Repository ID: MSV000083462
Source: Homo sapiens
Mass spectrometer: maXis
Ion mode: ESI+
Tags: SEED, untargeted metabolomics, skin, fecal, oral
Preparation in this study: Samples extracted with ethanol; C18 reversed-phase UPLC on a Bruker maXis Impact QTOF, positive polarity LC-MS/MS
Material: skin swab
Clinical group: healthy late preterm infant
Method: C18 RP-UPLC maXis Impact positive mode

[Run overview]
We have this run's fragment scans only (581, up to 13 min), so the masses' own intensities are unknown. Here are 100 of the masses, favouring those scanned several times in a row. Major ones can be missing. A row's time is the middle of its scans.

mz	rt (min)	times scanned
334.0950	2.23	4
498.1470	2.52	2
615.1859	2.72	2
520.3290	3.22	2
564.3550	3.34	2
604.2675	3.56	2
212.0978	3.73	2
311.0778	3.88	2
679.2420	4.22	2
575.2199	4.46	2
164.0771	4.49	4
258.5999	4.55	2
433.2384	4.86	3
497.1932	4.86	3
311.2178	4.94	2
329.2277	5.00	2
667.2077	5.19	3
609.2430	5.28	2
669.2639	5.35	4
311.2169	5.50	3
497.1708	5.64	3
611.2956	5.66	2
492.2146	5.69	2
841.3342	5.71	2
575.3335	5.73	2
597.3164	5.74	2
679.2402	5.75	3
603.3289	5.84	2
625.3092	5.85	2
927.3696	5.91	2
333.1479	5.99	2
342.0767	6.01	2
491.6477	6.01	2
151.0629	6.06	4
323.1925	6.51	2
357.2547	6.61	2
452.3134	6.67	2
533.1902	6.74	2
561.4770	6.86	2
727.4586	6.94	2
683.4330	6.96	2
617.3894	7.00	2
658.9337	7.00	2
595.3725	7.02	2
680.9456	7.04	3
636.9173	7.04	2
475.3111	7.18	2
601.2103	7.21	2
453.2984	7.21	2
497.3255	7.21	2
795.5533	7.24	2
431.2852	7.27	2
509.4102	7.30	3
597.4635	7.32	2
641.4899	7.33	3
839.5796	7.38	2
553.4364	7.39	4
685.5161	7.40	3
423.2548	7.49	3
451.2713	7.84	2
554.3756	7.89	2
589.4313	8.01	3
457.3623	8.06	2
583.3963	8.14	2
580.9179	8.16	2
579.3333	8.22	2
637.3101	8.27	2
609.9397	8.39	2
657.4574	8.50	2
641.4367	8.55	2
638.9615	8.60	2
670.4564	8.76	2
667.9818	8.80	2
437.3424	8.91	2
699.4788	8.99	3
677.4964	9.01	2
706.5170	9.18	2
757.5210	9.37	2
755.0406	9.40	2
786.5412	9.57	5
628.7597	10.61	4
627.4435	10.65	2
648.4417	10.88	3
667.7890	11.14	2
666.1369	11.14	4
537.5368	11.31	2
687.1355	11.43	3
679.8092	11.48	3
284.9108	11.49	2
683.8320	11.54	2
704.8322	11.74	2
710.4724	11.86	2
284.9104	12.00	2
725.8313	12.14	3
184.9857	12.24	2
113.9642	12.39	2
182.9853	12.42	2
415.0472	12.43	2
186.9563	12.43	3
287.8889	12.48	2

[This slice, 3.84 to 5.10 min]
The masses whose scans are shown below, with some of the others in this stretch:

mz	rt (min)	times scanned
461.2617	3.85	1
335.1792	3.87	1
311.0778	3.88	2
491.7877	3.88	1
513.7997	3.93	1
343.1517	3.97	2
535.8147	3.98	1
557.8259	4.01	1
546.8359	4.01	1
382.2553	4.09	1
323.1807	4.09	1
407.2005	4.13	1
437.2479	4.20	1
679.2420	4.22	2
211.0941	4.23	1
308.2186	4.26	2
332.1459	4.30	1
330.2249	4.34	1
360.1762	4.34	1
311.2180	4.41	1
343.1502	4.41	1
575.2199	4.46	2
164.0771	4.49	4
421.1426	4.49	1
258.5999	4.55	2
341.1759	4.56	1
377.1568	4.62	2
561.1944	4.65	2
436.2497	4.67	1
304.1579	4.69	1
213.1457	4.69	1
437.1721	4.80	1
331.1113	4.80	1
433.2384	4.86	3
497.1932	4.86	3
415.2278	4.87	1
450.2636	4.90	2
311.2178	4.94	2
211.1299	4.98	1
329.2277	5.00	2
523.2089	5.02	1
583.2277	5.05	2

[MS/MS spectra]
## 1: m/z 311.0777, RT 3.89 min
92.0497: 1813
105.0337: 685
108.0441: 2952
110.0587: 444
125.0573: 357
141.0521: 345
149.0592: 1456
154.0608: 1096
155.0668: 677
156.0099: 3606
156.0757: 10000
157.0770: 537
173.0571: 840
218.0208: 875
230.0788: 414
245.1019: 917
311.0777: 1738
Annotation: [M+H]+ of C12H14N4O4S; a weak lead is Sulfadimethoxine, COc1cc(NS(=O)(=O)c2ccc(N)cc2)nc(OC)n1 or something close to it. This scan alone may not settle the call. Confidence 0.62.
Annotated peaks: 92.0497 C6H6N+; 105.0337 C7H5O+; 108.0441 C6H6NO+; 149.0592 C9H9O2+; 154.0608 C6H8N3O2+; 156.0757 C6H10N3O2+; 173.0571 C6H9N2O4+; 245.1019 C12H13N4O2+ (H2O2S lost)
Candidates for C12H14N4O4S [M+H]+, with the chance of each: Sulfadimethoxine, COc1cc(NS(=O)(=O)c2ccc(N)cc2)nc(OC)n1 50%; sulphamoprine, COc1cc(OC)nc(NS(=O)(=O)c2ccc(N)cc2)n1 6%; Sulfadoxine, COc1ncnc(NS(=O)(=O)c2ccc(N)cc2)c1OC 3%; none of these 41%

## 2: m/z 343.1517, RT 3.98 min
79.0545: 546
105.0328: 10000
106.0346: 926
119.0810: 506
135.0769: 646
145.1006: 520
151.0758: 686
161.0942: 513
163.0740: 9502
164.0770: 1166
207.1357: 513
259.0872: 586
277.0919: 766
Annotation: [M+H]+ of C20H22O5; best candidate, uncertain: Di(propylene glycol) dibenzoate, CC(COCC(C)OC(=O)c1ccccc1)OC(=O)c1ccccc1. Confidence 0.59.
Annotated peaks: 79.0545 C6H7+; 105.0328 C7H5O+; 145.1006 C11H13+; 151.0758 C9H11O2+; 163.0740 C10H11O2+
Candidates for C20H22O5 [M+H]+, with the chance of each: Di(propylene glycol) dibenzoate, CC(COCC(C)OC(=O)c1ccccc1)OC(=O)c1ccccc1 59%; 2-(2-benzoyloxypropoxy)propyl benzoate, CC(COC(=O)c1ccccc1)OCC(C)OC(=O)c1ccccc1 11%; 3-(3-benzoyloxypropoxy)propyl benzoate, O=C(OCCCOCCCOC(=O)c1ccccc1)c1ccccc1 10%; 2-(1-benzoyloxypropan-2-yloxy)propyl benzoate, CC(COC(=O)c1ccccc1)OC(C)COC(=O)c1ccccc1 9%; none of these 11%

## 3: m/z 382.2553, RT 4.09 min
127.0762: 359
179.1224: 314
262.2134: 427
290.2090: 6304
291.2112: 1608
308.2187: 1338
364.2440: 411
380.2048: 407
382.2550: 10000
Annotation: Tentative composition C21H36NO5+. This scan alone may not settle the call. Confidence 0.84.
Annotated peaks: 127.0762 C7H11O2+; 382.2550 precursor

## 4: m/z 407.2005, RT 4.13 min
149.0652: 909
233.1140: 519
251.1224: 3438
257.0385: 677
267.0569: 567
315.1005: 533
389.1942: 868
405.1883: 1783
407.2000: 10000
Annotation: Tentative composition C20H32NaO7+. This scan alone may not settle the call.

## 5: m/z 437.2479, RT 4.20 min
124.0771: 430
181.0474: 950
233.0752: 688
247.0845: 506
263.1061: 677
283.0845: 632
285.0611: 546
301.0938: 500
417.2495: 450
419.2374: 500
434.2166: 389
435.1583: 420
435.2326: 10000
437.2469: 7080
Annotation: Tentative composition C22H38NaO7+. This scan alone may not settle the call.

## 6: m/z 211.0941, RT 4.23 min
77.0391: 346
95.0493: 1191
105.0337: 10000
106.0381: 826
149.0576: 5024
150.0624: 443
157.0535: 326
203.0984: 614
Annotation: [M+H]+ of C11H14O4; best candidate, uncertain: 2-(2-Hydroxyethoxy)ethyl benzoate, O=C(OCCOCCO)c1ccccc1. Confidence 0.63. Class: Benzene and substituted derivatives. This scan alone may not settle the call.
Annotated peaks: 95.0493 C6H7O+; 105.0337 C7H5O+
Candidates for C11H14O4 [M+H]+, with the chance of each: 2-(2-Hydroxyethoxy)ethyl benzoate, O=C(OCCOCCO)c1ccccc1 63%; none of these 37%

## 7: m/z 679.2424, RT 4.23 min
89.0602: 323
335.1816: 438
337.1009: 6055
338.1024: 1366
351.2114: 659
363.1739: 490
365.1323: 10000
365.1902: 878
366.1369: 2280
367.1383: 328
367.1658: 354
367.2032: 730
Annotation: Tentative composition C34H40NaO13+. This ion alone may not settle the call. Confidence 0.69.

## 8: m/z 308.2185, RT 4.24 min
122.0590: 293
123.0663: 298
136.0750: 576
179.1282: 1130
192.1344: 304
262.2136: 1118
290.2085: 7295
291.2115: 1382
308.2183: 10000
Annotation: Precursor loses H2O to 290.2085, CH2O2 to 262.2136.

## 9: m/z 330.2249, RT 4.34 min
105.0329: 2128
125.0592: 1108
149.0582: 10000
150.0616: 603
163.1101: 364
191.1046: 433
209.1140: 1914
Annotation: C17H32NO5+; most likely C17H28O5 as [M+NH4]+. No structure assigned. This scan alone may not settle the call. Confidence 0.75.
Annotated peaks: 105.0329 C7H5O+; 125.0592 C7H9O2+; 149.0582 C9H9O2+

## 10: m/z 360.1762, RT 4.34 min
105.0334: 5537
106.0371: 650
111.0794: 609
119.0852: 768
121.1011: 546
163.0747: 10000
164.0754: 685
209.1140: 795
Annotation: [M+NH4]+ of C20H22O5; best candidate, uncertain: Di(propylene glycol) dibenzoate, CC(COCC(C)OC(=O)c1ccccc1)OC(=O)c1ccccc1. Confidence 0.62.
Annotated peaks: 105.0334 C7H5O+; 111.0794 C7H11O+; 119.0852 C9H11+; 121.1011 C9H13+; 163.0747 C10H11O2+
Candidates for C20H22O5 [M+NH4]+, with the chance of each: Di(propylene glycol) dibenzoate, CC(COCC(C)OC(=O)c1ccccc1)OC(=O)c1ccccc1 62%; 2-(2-benzoyloxypropoxy)propyl benzoate, CC(COC(=O)c1ccccc1)OCC(C)OC(=O)c1ccccc1 14%; 2-(1-benzoyloxypropan-2-yloxy)propyl benzoate, CC(COC(=O)c1ccccc1)OC(C)COC(=O)c1ccccc1 6%; 3-(3-benzoyloxypropoxy)propyl benzoate, O=C(OCCCOCCCOC(=O)c1ccccc1)c1ccccc1 4%; none of these 14%

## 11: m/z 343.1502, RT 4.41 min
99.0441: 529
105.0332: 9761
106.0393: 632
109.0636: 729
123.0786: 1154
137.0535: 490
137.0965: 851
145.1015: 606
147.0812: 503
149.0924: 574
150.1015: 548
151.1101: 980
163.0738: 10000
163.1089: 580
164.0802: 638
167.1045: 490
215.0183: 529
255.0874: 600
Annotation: [M+H]+ of C20H22O5; a weak lead is Di(propylene glycol) dibenzoate, CC(COCC(C)OC(=O)c1ccccc1)OC(=O)c1ccccc1 or something close to it. This scan alone may not settle the call. Confidence 0.68.
Annotated peaks: 99.0441 C5H7O2+; 105.0332 C7H5O+; 109.0636 C7H9O+; 137.0965 C9H13O+; 145.1015 C11H13+; 147.0812 C10H11O+; 163.0738 C10H11O2+
Candidates for C20H22O5 [M+H]+, with the chance of each: Di(propylene glycol) dibenzoate, CC(COCC(C)OC(=O)c1ccccc1)OC(=O)c1ccccc1 44%; 2-(2-benzoyloxypropoxy)propyl benzoate, CC(COC(=O)c1ccccc1)OCC(C)OC(=O)c1ccccc1 14%; 3-(3-benzoyloxypropoxy)propyl benzoate, O=C(OCCCOCCCOC(=O)c1ccccc1)c1ccccc1 11%; 2-(1-benzoyloxypropan-2-yloxy)propyl benzoate, CC(COC(=O)c1ccccc1)OC(C)COC(=O)c1ccccc1 4%; none of these 27%

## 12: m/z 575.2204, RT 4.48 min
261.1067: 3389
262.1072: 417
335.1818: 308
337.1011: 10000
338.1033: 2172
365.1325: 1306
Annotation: Tentative composition C31H36NaO9+. Much of the strong signal is not assigned to this ion.

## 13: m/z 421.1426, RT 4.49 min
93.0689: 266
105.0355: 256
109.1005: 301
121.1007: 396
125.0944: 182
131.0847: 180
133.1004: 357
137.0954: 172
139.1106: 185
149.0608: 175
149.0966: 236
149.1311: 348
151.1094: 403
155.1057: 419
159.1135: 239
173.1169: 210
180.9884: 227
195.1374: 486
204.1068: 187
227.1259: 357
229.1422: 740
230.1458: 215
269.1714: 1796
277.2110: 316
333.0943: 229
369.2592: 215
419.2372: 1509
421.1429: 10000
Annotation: Tentative composition C19H26NaO9+. This scan alone may not settle the call. Confidence 0.68.
Annotated peaks: 105.0355 C7H5O+; 125.0944 C6H14NaO+; 149.0608 C9H9O2+; 149.0966 C10H13O+; 151.1094 C8H16NaO+; 173.1169 C9H17O3+; 421.1429 precursor

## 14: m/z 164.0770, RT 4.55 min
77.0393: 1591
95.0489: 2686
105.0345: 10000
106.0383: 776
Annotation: Composition C10H11O2+; not identified further. The selected precursor is its M+1 isotope peak. Confidence 0.94.

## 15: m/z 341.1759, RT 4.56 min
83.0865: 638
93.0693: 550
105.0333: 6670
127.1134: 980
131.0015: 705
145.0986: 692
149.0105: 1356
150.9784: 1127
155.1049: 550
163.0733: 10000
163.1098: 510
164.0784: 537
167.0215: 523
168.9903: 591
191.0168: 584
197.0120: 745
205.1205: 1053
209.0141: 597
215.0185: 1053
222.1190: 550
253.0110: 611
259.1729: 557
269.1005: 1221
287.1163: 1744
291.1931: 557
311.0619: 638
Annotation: Tentative composition C19H26NaO4+. This ion alone may not settle the call. Confidence 0.58.
Annotated peaks: 83.0865 C6H11+; 105.0333 C7H5O+; 127.1134 C8H15O+; 155.1049 C7H16NaO2+; 163.0733 C8H12NaO2+; 163.1098 C9H16NaO+

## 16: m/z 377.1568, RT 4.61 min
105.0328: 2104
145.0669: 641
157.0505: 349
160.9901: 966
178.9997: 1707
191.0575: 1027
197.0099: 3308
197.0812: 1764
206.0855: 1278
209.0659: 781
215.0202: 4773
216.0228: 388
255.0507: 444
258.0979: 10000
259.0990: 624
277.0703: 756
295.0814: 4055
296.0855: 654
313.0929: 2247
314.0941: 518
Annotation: Candidate ion formulas, none certain: C16H29N2O4S2+ 0.11.

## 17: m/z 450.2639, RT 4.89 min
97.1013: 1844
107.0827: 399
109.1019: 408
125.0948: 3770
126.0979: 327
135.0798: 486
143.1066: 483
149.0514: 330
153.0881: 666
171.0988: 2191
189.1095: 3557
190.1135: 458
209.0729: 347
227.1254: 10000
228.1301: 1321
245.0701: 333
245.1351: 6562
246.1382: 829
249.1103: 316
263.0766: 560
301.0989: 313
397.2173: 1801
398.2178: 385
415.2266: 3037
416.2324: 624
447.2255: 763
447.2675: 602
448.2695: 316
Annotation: Precursor loses H2O + NH3 to 415.2266. Small ions: 97.1013 C7H13+.

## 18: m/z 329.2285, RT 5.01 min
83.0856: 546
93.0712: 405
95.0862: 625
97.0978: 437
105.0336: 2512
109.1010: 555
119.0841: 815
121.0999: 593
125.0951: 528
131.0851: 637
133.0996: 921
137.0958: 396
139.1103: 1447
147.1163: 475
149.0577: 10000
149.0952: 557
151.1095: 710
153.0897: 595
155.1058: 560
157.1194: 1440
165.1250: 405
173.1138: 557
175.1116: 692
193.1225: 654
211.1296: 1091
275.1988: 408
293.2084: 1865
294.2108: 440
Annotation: C18H33O5+; most likely C18H32O5 as [M+H]+. No structure assigned. Much of the strong signal is not assigned to this ion.

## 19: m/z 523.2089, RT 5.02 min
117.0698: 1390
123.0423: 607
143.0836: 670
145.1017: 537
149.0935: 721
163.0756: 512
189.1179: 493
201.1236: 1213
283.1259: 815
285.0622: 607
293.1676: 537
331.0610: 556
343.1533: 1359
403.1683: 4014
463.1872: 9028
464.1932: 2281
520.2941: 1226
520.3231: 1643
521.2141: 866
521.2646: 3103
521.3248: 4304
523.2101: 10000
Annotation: Tentative composition C24H36NaO11+. This scan alone may not settle the call. Much of the strong signal is not assigned to this ion.

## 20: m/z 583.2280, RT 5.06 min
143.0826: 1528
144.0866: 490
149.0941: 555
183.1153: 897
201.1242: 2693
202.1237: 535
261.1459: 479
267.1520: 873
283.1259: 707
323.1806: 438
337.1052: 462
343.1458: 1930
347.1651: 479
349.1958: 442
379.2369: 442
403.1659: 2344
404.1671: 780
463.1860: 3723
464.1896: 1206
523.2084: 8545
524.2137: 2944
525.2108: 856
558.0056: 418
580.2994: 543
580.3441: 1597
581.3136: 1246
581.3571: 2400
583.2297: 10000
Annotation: Precursor loses C2H4O2 to 523.2084, C6H12O6 to 403.1659.

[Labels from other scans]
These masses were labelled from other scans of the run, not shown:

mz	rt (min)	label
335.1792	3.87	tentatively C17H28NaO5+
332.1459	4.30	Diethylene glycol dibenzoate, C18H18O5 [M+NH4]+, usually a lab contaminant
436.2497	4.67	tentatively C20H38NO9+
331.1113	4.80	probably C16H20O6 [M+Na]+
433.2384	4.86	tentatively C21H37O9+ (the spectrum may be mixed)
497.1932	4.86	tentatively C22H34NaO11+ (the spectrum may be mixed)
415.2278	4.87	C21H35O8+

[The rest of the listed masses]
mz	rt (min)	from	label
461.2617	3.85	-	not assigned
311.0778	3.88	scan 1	tentatively Sulfadimethoxine or an isomer, C12H14N4O4S [M+H]+, often an added standard
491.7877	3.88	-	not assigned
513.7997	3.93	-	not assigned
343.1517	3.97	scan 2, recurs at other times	tentatively Di(propylene glycol) dibenzoate, C20H22O5 [M+H]+, usually a lab contaminant (perhaps background, or a peak's tail)
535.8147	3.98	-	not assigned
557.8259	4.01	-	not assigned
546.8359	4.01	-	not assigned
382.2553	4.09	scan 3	tentatively C21H36NO5+
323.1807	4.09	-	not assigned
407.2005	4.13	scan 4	tentatively C20H32NaO7+
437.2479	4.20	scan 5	tentatively C22H38NaO7+
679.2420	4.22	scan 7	tentatively C34H40NaO13+
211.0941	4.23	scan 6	tentatively 2-(2-Hydroxyethoxy)ethyl benzoate, C11H14O4 [M+H]+, usually a lab contaminant
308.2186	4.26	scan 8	not assigned
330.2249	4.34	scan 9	probably C17H28O5 [M+NH4]+
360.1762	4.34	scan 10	tentatively Di(propylene glycol) dibenzoate, C20H22O5 [M+NH4]+, usually a lab contaminant
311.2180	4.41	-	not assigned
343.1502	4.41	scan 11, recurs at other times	tentatively Di(propylene glycol) dibenzoate or an isomer, C20H22O5 [M+H]+, usually a lab contaminant (perhaps background, or a peak's tail)
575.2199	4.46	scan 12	tentatively C31H36NaO9+ (the spectrum may be mixed)
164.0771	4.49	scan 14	perhaps an isotope peak of C10H11O2+
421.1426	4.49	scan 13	tentatively C19H26NaO9+
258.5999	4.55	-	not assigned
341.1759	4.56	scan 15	tentatively C19H26NaO4+
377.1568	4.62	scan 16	not assigned
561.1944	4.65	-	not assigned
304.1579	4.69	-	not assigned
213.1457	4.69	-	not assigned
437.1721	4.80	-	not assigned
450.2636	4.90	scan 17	not assigned
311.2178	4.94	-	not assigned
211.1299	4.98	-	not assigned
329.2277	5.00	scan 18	probably C18H32O5 [M+H]+ (the spectrum may be mixed)
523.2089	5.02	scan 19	tentatively C24H36NaO11+ (the spectrum may be mixed)
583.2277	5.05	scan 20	not assigned